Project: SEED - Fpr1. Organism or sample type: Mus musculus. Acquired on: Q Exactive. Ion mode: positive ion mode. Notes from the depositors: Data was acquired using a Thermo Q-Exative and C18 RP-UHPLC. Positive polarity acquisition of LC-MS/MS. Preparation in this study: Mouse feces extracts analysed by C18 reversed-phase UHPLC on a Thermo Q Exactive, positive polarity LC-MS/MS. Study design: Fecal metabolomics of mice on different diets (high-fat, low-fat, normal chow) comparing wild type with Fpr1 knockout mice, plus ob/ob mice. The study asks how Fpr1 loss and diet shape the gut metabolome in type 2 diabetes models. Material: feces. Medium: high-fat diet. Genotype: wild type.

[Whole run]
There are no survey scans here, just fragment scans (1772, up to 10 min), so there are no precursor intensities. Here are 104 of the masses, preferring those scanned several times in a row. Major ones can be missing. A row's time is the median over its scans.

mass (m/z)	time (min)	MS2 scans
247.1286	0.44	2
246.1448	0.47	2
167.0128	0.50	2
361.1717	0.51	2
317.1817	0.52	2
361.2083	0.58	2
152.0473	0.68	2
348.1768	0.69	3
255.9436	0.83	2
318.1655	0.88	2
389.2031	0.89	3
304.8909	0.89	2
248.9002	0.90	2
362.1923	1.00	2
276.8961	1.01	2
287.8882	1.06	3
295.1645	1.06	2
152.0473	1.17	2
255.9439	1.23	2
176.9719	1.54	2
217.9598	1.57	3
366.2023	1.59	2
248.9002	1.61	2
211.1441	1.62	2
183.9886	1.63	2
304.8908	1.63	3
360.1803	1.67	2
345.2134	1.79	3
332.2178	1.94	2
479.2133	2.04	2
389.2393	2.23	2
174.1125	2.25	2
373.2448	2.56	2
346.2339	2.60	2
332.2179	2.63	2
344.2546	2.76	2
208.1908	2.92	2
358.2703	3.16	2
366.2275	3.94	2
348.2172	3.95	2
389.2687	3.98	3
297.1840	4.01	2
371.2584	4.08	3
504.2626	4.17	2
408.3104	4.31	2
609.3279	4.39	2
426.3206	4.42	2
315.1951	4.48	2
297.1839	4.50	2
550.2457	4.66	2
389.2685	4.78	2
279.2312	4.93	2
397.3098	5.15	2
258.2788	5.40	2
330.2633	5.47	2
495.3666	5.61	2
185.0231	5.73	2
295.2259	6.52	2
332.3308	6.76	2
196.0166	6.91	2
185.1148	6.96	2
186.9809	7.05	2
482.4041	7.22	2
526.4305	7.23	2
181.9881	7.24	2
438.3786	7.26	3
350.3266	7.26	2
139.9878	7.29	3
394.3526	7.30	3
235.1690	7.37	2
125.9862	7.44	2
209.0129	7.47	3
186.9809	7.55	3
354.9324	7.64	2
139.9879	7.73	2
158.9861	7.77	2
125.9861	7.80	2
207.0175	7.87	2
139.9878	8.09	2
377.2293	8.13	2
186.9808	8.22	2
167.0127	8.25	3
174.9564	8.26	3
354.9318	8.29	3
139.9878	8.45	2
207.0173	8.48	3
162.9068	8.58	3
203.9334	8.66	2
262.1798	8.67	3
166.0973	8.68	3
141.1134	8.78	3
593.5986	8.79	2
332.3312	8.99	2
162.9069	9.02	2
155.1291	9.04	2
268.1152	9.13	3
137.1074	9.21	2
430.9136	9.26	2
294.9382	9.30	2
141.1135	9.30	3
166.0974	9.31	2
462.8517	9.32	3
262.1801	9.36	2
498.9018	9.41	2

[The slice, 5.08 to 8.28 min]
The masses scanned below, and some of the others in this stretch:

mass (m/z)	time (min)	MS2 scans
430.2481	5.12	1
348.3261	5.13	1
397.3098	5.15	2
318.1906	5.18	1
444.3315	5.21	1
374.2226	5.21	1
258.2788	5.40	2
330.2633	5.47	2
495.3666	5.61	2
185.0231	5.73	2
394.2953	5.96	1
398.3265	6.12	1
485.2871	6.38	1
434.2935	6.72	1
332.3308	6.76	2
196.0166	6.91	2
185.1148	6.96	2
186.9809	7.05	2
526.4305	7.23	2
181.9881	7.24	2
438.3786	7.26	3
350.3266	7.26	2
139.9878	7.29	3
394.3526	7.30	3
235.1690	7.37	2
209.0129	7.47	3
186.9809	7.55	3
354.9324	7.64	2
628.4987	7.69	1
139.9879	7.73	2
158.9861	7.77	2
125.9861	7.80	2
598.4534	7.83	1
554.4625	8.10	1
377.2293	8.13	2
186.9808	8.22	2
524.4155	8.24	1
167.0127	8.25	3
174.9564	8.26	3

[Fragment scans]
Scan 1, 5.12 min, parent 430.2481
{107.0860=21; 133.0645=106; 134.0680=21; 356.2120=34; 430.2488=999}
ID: Tentative composition C27H32N3O2+. Confidence 0.90.
Peaks: 107.0860 = C8H11+; 133.0645 = C9H9O+; 356.2120 = C24H26N3+; 430.2488 = C27H32N3O2+ (precursor)

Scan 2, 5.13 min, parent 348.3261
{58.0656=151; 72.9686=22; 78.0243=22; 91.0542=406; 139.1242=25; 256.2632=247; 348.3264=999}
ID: Composition C23H42NO+; not identified further. Confidence 1.00. Likely class: Benzene and substituted derivatives.
Peaks: 58.0656 = C3H8N+; 91.0542 = C7H7+; 256.2632 = C16H34NO+; 348.3264 = C23H42NO+ (precursor)

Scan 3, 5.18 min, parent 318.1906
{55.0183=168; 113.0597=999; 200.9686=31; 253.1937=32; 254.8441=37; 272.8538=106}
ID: Likely formula C15H24O6 ([M+NH4]+, ion C15H28NO6+). Confidence 0.90.
Ranked candidates for C15H24O6 [M+NH4]+: 2-[2-(2-prop-2-enoyloxypropoxy)propoxy]propyl prop-2-enoate, C=CC(=O)OCC(C)OCC(C)OCC(C)OC(=O)C=C (12%); C=CC(=O)OCC(C)OCC(C)OC(C)COC(=O)C=C (12%); C=CC(=O)OC(C)COCC(C)OCC(C)OC(=O)C=C (10%); 3-[3-(3-prop-2-enoyloxypropoxy)propoxy]propyl prop-2-enoate, C=CC(=O)OCCCOCCCOCCCOC(=O)C=C (4%); not listed (62%)
Peaks: 55.0183 = C3H3O+; 113.0597 = C6H9O2+

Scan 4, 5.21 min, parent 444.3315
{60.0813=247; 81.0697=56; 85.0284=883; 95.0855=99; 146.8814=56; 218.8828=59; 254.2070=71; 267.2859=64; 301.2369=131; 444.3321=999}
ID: CAR 17:1;O2, C24H45NO6, [M+H]+; acylcarnitine by its class-specific fragments. Only the carbons, unsaturation and extra oxygens of the chain are known.
Peaks: 60.0813 = C3H10N+; 81.0697 = C6H9+; 85.0284 = C4H5O2+; 95.0855 = C7H11+; 301.2369 = C17H33O4+; 444.3321 = C24H46NO6+ (precursor)

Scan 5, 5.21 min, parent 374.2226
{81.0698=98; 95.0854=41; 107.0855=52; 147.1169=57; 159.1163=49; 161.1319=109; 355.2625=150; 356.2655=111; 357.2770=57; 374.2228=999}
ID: By mass alone: 161.1319 C12H17+, 159.1163 C12H15+, 147.1169 C11H15+, 107.0855 C8H11+, 95.0854 C7H11+, 81.0698 C6H9+.

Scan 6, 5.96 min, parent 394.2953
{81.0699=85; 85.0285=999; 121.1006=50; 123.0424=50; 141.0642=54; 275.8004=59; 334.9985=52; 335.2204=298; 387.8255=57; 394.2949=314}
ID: Composition C23H40NO4+; not identified further. Confidence 1.00. Likely class: Fatty Acyls.
Peaks: 81.0699 = C6H9+; 85.0285 = C4H5O2+; 121.1006 = C9H13+; 335.2204 = C20H31O4+; 394.2949 = C23H40NO4+ (precursor)

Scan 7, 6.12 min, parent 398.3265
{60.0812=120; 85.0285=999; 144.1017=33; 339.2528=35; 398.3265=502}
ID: Composition C23H44NO4+; not identified further. Confidence 1.00. Likely class: Fatty Acyls.
Peaks: 60.0812 = C3H10N+; 85.0285 = C4H5O2+; 398.3265 = C23H44NO4+ (precursor)

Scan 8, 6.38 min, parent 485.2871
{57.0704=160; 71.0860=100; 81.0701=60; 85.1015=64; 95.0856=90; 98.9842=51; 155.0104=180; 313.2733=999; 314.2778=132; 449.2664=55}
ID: [M+H]+ of C22H45O9P. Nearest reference: LPG 16:0; the fit is partial. (lysophosphatidylglycerol).
Peaks: 155.0104 = C3H8O5P+; 313.2733 = C19H37O3+; 449.2664 = C22H42O7P+

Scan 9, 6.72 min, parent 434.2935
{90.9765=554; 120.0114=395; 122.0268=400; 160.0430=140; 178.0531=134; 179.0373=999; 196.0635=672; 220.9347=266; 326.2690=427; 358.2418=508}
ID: Likely formula C22H43NO5S ([M+H]+, ion C22H44NO5S+). Confidence 0.96. Likely class: Carboxylic acids and derivatives.
Ranked candidates for C22H43NO5S [M+H]+: CCCCCCCCCCCCCCCC(=O)NC(CSCC(O)CO)C(=O)O (50%); CCCCCCCCCCCCCCCC(=O)NC(CSC(CO)CO)C(=O)O (9%); not listed (41%)
Peaks: 120.0114 = C3H6NO2S+; 122.0268 = C3H8NO2S+; 160.0430 = C6H10NO2S+; 178.0531 = C6H12NO3S+; 179.0373 = C6H11O4S+; 196.0635 = C6H14NO4S+; 326.2690 = C19H36NO3+; 358.2418 = C19H36NO3S+

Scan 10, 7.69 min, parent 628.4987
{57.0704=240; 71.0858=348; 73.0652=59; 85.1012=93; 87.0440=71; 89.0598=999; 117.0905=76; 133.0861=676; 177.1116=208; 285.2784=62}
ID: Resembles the [M+NH4]+ spectrum of Polidocanol (CCCCCCCCCCCCOCCOCCOCCOCCOCCOCCOCCOCCOCCO, m/z 600.4681); the precursor differs by +C2H4. Likely C32H66O10, observed as [M+NH4]+. Reads as C2H4 more (chain two carbons longer, or two methyls). Treat the relationship as a lead only.
Peaks: 57.0704 = C4H9+; 71.0858 = C5H11+; 73.0652 = C4H9O+; 85.1012 = C6H13+; 87.0440 = C4H7O2+; 89.0598 = C4H9O2+; 117.0905 = C6H13O2+; 133.0861 = C6H13O3+; 177.1116 = C8H17O4+; 285.2784 = C18H37O2+

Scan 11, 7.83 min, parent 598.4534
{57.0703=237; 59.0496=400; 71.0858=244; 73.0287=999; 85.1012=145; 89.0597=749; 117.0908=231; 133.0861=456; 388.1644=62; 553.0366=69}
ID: Likely formula C30H60O10 ([M+NH4]+, ion C30H64NO10+). Confidence 0.97.
Peaks: 57.0703 = C4H9+; 59.0496 = C3H7O+; 71.0858 = C5H11+; 73.0287 = C3H5O2+; 85.1012 = C6H13+; 89.0597 = C4H9O2+; 117.0908 = C6H13O2+; 133.0861 = C6H13O3+

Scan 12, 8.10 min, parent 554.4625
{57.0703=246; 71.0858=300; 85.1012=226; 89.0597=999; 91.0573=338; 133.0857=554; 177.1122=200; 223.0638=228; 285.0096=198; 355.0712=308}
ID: Likely formula C29H60O8 ([M+NH4]+, ion C29H64NO8+). Confidence 0.91. Likely class: Organooxygen compounds.
Ranked candidates for C29H60O8 [M+NH4]+: CCCCCCCCCCCCCCCOCCOCCOCCOCCOCCOCCOCCO (44%); not listed (56%)
Peaks: 57.0703 = C4H9+; 71.0858 = C5H11+; 85.1012 = C6H13+

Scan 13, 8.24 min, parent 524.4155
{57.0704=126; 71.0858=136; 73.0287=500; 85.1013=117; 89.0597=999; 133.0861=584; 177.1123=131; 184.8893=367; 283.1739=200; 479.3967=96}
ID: Likely formula C27H54O8 ([M+NH4]+, ion C27H58NO8+). Confidence 0.94. Likely class: Carboxylic acids and derivatives.
Ranked candidates for C27H54O8 [M+NH4]+: CCCCCCCCCCCCCCOCCOCCOCCOCCOCCOCCOC=O (in silico) (14%); not listed (86%)
Peaks: 57.0704 = C4H9+; 71.0858 = C5H11+; 73.0287 = C3H5O2+; 85.1013 = C6H13+; 283.1739 = C12H27O7+

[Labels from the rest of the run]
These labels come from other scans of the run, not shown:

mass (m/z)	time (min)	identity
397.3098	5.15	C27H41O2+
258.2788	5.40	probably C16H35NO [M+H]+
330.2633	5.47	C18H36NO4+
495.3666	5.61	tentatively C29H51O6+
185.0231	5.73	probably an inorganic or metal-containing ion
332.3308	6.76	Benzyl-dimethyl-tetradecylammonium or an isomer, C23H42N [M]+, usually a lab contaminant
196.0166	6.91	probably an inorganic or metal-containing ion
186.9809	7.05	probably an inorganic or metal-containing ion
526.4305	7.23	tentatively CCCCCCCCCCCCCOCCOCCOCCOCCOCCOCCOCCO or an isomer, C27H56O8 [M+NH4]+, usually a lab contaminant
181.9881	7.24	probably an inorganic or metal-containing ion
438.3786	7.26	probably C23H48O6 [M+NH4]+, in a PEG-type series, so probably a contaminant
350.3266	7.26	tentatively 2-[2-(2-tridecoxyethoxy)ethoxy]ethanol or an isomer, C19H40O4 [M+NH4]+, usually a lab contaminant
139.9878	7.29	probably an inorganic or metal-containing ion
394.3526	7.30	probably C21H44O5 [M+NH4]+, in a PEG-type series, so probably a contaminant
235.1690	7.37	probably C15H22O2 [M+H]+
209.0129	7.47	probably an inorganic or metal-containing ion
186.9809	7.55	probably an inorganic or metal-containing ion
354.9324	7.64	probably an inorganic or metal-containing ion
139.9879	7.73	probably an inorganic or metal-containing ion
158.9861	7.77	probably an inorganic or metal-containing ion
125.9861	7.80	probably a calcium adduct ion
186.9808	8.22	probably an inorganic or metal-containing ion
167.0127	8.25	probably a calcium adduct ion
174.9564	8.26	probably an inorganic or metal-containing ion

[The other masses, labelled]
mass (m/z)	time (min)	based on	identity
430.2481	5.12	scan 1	tentatively C27H32N3O2+
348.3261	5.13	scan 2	C23H42NO+
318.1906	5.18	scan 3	probably C15H24O6 [M+NH4]+
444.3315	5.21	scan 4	CAR 17:1;O2, C24H45NO6 [M+H]+
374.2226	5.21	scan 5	unknown
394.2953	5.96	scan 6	C23H40NO4+
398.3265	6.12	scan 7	C23H44NO4+
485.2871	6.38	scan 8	tentatively LPG 16:0 or an isomer, C22H45O9P [M+H]+
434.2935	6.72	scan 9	probably C22H43NO5S [M+H]+
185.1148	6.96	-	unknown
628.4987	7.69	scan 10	probably C32H66O10 [M+NH4]+
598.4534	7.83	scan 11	probably C30H60O10 [M+NH4]+
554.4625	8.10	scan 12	probably C29H60O8 [M+NH4]+
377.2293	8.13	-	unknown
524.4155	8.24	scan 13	probably C27H54O8 [M+NH4]+